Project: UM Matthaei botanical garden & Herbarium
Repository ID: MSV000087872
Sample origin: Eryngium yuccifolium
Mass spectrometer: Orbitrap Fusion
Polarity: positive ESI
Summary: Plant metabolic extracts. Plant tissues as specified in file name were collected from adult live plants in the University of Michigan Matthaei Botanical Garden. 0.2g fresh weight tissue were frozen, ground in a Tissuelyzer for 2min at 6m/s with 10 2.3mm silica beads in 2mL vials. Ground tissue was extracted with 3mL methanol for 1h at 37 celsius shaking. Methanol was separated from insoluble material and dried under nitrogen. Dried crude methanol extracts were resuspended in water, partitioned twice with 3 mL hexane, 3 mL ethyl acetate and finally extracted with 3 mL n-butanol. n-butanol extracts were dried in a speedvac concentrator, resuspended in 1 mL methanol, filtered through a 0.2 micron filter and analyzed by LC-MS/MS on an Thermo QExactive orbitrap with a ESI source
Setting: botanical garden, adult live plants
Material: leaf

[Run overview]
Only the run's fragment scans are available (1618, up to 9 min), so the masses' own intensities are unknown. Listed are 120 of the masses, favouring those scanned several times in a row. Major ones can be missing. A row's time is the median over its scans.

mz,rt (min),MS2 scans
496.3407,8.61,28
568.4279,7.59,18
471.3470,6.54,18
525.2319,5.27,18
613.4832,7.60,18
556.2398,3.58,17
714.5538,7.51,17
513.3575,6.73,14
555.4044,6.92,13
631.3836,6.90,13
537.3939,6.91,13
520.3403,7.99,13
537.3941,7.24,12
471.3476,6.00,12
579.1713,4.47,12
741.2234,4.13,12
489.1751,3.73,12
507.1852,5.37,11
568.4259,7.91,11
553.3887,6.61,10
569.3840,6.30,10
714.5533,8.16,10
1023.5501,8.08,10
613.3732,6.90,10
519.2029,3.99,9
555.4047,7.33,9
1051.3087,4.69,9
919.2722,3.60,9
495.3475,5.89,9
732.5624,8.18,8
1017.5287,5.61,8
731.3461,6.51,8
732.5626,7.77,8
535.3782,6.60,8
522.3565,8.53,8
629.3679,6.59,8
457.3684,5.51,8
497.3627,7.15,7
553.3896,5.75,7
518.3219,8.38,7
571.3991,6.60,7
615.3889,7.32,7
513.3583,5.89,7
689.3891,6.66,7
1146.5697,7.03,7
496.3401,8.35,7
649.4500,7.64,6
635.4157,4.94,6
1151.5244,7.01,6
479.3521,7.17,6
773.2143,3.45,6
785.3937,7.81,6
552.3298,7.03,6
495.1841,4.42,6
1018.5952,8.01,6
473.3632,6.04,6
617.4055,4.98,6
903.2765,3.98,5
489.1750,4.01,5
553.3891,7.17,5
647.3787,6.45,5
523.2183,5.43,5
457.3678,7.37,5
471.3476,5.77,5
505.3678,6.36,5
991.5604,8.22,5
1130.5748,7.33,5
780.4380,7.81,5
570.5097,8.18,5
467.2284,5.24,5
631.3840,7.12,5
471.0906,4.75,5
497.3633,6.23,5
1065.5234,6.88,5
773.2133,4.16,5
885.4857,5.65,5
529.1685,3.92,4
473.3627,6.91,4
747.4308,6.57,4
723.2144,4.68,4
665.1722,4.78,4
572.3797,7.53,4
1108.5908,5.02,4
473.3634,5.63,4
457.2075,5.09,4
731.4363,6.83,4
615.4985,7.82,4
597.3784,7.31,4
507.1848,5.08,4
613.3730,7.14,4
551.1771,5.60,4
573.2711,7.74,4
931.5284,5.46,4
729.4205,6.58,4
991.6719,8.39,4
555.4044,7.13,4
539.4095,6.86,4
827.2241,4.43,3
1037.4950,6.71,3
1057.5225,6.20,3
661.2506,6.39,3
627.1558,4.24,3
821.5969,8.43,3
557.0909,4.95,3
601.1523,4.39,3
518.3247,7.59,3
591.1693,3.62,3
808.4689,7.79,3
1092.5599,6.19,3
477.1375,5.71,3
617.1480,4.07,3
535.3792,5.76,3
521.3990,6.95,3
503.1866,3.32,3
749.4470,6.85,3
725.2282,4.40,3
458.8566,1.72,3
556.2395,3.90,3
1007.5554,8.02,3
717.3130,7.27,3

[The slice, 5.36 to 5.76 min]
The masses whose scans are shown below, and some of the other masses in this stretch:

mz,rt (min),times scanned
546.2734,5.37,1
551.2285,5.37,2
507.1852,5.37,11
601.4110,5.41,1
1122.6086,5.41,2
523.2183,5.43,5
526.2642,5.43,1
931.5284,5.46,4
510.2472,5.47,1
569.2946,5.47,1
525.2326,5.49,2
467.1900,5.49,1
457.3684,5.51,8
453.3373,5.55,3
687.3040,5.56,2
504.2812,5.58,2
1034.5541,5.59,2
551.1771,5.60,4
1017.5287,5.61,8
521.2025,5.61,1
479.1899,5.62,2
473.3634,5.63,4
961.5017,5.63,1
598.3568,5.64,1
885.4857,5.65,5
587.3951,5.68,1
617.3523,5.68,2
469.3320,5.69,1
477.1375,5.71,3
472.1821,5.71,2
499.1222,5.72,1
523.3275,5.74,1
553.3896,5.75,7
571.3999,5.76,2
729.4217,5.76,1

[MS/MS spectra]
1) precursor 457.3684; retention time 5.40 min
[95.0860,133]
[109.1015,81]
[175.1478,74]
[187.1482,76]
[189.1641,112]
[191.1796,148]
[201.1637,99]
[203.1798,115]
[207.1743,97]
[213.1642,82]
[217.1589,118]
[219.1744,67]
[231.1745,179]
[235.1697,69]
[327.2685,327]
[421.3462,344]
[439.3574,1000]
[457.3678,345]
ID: Peaks explained: 439.3574 C30H47O2+, 421.3462 C30H45O+, 327.2685 C23H35O+, 231.1745 C16H23O+, 191.1796 C14H23+, 95.0860 C7H11+. The ion is C30H49O3+. Confidence 1.00.

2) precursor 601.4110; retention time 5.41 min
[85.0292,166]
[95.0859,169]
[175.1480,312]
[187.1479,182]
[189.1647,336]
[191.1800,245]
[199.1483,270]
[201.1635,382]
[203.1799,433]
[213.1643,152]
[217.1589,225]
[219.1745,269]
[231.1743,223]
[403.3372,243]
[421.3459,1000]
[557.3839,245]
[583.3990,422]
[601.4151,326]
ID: The ion is C36H57O7+. Confidence 0.98.

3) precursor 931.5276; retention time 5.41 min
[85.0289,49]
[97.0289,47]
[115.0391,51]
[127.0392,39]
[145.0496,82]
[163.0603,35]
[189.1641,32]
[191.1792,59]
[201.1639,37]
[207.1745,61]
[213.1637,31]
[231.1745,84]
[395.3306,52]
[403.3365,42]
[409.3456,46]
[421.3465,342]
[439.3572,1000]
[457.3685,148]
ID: [M+H]+ of C47H78O18; a weak lead is CC1(C)CCC2(CO)C(O)CC3(C)C(=CCC4C5(C)CCC(OC6OCC(O)C(O)C6OC6OC(CO)C(OC7OC(CO)C(O)C(O)C7O)C(O)C6O)C(C)(CO)C5CCC43C)C2C1 or something close to it. Confidence 0.52. Class: Prenol lipids.

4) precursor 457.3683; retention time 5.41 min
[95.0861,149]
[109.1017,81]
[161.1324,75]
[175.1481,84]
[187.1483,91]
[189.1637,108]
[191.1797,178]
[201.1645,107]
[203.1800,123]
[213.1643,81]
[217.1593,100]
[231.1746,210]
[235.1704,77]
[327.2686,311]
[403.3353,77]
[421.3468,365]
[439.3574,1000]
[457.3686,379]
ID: Fragments: 439.3574 C30H47O2+, 421.3468 C30H45O+. The ion is C30H49O3+. Confidence 1.00.

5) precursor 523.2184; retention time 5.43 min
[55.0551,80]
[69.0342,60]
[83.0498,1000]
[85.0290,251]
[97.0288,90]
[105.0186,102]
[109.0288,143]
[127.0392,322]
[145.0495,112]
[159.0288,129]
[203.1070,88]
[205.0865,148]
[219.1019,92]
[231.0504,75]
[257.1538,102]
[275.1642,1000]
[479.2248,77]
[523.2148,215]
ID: Ion C26H35O11+, likely [M+H]+ of C26H34O11; structure open. Confidence 0.84.

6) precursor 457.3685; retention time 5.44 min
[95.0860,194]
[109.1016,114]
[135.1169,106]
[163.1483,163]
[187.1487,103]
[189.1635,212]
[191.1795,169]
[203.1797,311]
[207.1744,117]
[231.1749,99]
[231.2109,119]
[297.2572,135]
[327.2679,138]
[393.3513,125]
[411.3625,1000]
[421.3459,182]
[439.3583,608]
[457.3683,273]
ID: Ion C30H49O3+, likely [M+H]+ of C30H48O3; structure open. Confidence 0.95. Class: Prenol lipids.
Candidates for C30H48O3 [M+H]+, with the chance of each: Ursolic acid, CC1CCC2(C(=O)O)CCC3(C)C(=CCC4C5(C)CCC(O)C(C)(C)C5CCC43C)C2C1C, p=0.14 | CC(C)C1CCC2(C(=O)O)CCC3(C)C(CCC4C5(C)CCC(=O)C(C)(C)C5CCC43C)C12, p=0.11 | Oleanolic acid, CC1(C)CCC2(C(=O)O)CCC3(C)C(=CCC4C5(C)CCC(O)C(C)(C)C5CCC43C)C2C1, p=0.08 | Bacosine, C=C(C)C1CCC2(C)CCC3(C(=O)O)C(CCC4C5(C)CCC(O)C(C)(C)C5CCC43C)C12, p=0.04 | 28-oxoallobetulin, CC1(C)CCC23CCC4(C)C(CCC5C6(C)CCC(O)C(C)(C)C6CCC54C)C2C1OC3=O, p=0.04 | other, p=0.59

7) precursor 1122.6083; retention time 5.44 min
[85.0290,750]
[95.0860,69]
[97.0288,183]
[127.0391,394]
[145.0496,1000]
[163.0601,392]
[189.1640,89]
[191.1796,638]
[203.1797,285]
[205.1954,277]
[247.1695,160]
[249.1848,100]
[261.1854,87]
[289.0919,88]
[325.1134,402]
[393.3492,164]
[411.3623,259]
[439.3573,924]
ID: Ion C54H92NO23+, likely [M+NH4]+ of C54H88O23; structure open. Confidence 0.96. Class: Prenol lipids.
Candidates for C54H88O23 [M+NH4]+, with the chance of each: Calenduloside D, CC1(C)CCC2(C(=O)OC3OC(CO)C(O)C(O)C3O)CCC3(C)C(=CCC4C5(C)CCC(OC6OC(CO)C(O)C(OC7OC(CO)C(O)C(O)C7O)C6OC6OC(CO)C(O)C(O)C6O)C(C)(C)C5CCC43C)C2C1, p=0.18 | CC1(C)CCC2(C(=O)O)CCC3(C)C(=CCC4C5(C)CCC(OC6OC(CO)C(O)C(OC7OC(CO)C(O)C(OC8OC(CO)C(O)C(O)C8O)C7O)C6OC6OC(CO)C(O)C(O)C6O)C(C)(C)C5CCC43C)C2C1 (in silico), p=0.05 | CC1(C)CCC2(C(=O)OC3OC(CO)C(O)C(O)C3OC3OC(CO)C(O)C(O)C3O)CCC3(C)C(=CCC4C5(C)CCC(OC6OC(CO)C(O)C(O)C6OC6OC(CO)C(O)C(O)C6O)C(C)(C)C5CCC43C)C2C1, p=0.04 | other, p=0.73

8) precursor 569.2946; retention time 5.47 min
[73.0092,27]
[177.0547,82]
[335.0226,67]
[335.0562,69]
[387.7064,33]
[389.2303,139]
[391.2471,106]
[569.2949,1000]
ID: Neutral losses: C6H12O6 to 389.2303. Best ion formula, uncertain: C29H45O11+. A better scan would help confirm this.

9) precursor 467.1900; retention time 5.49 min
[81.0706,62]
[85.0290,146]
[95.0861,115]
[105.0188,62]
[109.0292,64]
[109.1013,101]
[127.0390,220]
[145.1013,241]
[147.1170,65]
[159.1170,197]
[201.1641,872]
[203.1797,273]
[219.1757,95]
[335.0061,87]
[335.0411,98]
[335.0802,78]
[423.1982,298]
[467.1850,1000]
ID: Low-mass fragments fit 159.1170 C12H15+, 145.1013 C11H13+, 109.1013 C8H13+, 95.0861 C7H11+, 85.0290 C4H5O2+.

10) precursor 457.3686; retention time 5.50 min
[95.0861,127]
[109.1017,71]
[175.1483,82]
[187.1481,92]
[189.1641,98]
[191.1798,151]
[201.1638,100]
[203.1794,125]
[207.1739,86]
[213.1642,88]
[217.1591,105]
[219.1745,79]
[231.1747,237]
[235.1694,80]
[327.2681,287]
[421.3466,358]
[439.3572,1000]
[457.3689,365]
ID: The ion is C30H49O3+. Confidence 1.00.

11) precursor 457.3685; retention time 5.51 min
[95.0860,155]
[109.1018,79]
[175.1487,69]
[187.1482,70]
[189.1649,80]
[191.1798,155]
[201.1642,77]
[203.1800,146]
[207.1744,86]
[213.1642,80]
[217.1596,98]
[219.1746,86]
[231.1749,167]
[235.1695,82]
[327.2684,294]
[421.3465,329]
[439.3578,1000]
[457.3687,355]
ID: The ion is C30H49O3+. Confidence 1.00.

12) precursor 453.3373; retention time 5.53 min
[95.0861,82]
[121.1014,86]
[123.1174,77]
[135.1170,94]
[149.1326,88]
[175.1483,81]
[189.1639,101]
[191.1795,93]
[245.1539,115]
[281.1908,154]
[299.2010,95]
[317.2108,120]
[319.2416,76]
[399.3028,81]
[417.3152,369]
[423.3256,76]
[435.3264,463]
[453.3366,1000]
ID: The ion is C30H45O3+. Confidence 0.99.

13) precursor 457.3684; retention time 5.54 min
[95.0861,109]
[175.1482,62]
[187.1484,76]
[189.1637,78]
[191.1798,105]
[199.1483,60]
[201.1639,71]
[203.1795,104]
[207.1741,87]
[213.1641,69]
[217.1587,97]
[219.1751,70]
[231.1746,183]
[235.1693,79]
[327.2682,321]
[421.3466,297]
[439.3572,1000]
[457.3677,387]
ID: The ion is C30H49O3+. Confidence 1.00.

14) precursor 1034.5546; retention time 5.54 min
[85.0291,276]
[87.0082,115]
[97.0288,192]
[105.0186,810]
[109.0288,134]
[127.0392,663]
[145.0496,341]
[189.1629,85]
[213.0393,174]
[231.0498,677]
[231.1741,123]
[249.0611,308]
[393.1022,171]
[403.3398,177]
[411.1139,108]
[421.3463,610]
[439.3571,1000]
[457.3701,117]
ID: Ion C50H84NO21+, likely [M+NH4]+ of C50H80O21; structure open. Confidence 0.96. Class: Prenol lipids.

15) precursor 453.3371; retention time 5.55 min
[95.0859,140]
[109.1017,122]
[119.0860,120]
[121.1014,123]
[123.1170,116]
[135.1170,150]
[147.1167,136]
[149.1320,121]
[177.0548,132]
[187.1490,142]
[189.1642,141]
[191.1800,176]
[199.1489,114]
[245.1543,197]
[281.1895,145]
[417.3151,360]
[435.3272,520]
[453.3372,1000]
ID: Fragments: 435.3272 C30H43O2+, 417.3151 C30H41O+, 245.1543 C16H21O2+, 191.1800 C14H23+, 187.1490 C14H19+, 135.1170 C10H15+. The ion is C30H45O3+. Confidence 0.99.

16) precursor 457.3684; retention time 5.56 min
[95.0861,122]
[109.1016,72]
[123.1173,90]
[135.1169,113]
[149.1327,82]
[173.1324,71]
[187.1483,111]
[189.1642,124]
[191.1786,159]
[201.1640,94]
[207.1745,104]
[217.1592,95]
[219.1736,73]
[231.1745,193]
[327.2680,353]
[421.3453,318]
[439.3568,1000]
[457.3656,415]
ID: The ion is C30H49O3+. Confidence 1.00.

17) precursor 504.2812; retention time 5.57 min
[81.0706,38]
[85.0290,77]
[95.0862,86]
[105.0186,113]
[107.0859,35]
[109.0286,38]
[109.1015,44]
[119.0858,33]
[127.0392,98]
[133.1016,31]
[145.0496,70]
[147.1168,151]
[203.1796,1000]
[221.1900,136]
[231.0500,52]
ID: Ion C24H42NO10+, likely [M+NH4]+ of C24H38O10; structure open. Confidence 0.99. Class: Prenol lipids.

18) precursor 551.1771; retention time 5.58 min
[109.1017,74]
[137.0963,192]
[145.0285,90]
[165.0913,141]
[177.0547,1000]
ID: The ion is C26H31O13+. Confidence 0.96.

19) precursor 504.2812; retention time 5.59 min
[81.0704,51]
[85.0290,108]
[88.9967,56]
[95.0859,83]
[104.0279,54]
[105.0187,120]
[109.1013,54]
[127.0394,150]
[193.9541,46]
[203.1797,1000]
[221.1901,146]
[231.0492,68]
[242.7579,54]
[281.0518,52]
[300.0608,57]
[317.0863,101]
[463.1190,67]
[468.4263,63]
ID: Fragments: 221.1901 C15H25O+, 203.1797 C15H23+, 127.0394 C6H7O3+. Ion C24H42NO10+, likely [M+NH4]+ of C24H38O10; structure open. Confidence 0.93. Class: Prenol lipids.

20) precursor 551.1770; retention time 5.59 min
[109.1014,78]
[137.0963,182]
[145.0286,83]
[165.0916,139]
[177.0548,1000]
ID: The ion is C26H31O13+. Confidence 0.96.

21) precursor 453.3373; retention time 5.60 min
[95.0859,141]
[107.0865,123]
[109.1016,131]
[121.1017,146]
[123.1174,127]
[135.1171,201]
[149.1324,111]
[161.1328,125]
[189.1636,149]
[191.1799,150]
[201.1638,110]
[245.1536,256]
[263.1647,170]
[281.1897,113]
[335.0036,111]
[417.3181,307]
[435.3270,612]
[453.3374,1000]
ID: Fragment formulas: 435.3270 C30H43O2+, 417.3181 C30H41O+, 245.1536 C16H21O2+, 135.1171 C10H15+. The ion is C30H45O3+. Confidence 1.00.

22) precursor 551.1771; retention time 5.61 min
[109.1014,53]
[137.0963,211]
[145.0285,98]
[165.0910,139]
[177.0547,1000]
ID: Fragments: 177.0547 C10H9O3+, 165.0910 C10H13O2+, 145.0285 C9H5O2+, 137.0963 C9H13O+, 109.1014 C8H13+. The ion is C26H31O13+. Confidence 0.96.

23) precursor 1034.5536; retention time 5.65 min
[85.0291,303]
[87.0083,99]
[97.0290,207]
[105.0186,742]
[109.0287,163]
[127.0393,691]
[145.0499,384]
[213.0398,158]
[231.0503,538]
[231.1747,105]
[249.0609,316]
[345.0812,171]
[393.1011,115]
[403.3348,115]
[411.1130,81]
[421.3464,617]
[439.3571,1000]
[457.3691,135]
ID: Ion C50H84NO21+, likely [M+NH4]+ of C50H80O21; structure open. Confidence 0.96. Class: Prenol lipids.

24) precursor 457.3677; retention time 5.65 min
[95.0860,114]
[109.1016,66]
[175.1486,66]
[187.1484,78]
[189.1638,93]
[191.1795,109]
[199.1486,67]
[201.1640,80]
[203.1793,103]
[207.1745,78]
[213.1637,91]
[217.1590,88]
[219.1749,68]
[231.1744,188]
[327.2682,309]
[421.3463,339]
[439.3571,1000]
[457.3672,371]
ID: Assigned ions: 439.3571 C30H47O2+, 421.3463 C30H45O+, 327.2682 C23H35O+. The ion is C30H49O3+. Confidence 1.00.

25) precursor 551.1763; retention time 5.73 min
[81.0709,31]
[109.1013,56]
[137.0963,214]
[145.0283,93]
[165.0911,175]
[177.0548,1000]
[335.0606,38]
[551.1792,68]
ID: Fragments: 177.0548 C10H9O3+, 137.0963 C9H13O+. Ion C26H31O13+, likely [M+H]+ of C26H30O13; structure open. Confidence 0.81.
Candidates for C26H30O13 [M+H]+, with the chance of each: C=CC1C(OC2OC(CO)C(OC(=O)C=Cc3ccc(O)c(OC)c3)C(O)C2O)OC=C2C(=O)OCCC21O, p=0.06 | C=C1C(O)CC2C(C(=O)O)=COC(OC3OC(CO)C(O)C(O)C3OC(=O)C=Cc3ccc(O)c(OC)c3)C12, p=0.04 | C=C1C(O)CC2C(C(=O)O)=COC(OC3OC(COC(=O)C=Cc4ccc(O)c(OC)c4)C(O)C(O)C3O)C12, p=0.04 | other, p=0.86

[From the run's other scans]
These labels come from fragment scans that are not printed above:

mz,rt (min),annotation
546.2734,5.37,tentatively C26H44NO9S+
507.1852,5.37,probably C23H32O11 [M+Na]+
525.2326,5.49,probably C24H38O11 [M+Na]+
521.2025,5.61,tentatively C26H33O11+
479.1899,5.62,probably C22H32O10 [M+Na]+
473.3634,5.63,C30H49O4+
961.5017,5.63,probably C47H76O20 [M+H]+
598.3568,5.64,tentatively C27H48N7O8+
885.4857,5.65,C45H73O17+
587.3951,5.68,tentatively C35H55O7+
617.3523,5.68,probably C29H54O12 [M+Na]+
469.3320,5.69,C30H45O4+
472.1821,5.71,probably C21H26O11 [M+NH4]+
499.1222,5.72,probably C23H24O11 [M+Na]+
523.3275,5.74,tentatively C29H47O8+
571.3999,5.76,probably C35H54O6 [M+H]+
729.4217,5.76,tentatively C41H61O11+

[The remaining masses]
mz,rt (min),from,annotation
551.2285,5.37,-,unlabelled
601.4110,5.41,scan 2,C36H57O7+
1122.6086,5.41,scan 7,probably C54H88O23 [M+NH4]+
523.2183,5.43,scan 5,probably C26H34O11 [M+H]+
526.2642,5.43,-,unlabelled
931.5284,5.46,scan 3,"tentatively CC1(C)CCC2(CO)C(O)CC3(C)C(=CCC4C5(C)CCC(OC6OCC(O)C(O)C6OC6OC(CO)C(OC7OC(CO)C(O)C(O)C7O)C(O)C6O)C(C)(CO)C5CCC43C)C2C1 or an isomer, C47H78O18 [M+H]+"
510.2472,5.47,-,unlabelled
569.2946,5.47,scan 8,tentatively C29H45O11+
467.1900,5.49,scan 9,unlabelled
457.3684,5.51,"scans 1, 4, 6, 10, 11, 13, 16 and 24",probably C30H48O3 [M+H]+
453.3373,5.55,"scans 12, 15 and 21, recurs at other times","C30H45O3+ (perhaps background, or a peak's tail)"
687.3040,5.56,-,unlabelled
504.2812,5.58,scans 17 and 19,probably C24H38O10 [M+NH4]+
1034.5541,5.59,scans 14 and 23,probably C50H80O21 [M+NH4]+
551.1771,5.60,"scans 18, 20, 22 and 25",probably C26H30O13 [M+H]+
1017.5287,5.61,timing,probably [M+H]+ of the molecule that gives 1034.5541 (C50H80O21)
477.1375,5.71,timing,probably [M+Na]+ of the molecule that gives 472.1821 (C21H26O11)
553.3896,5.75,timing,probably [M+H-H2O]+ of the molecule that gives 571.3999 (C35H54O6)

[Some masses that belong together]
- At 5.59 min, 2 masses probably come from one molecule, C50H80O21: 1034.5541 [M+NH4]+ and 1017.5287 [M+H]+.
- At 5.71 min, 2 masses probably come from one molecule, C21H26O11: 472.1821 [M+NH4]+ and 477.1375 [M+Na]+.
- At 5.76 min, 2 masses probably come from one molecule, C35H54O6: 571.3999 [M+H]+ and 553.3896 [M+H-H2O]+.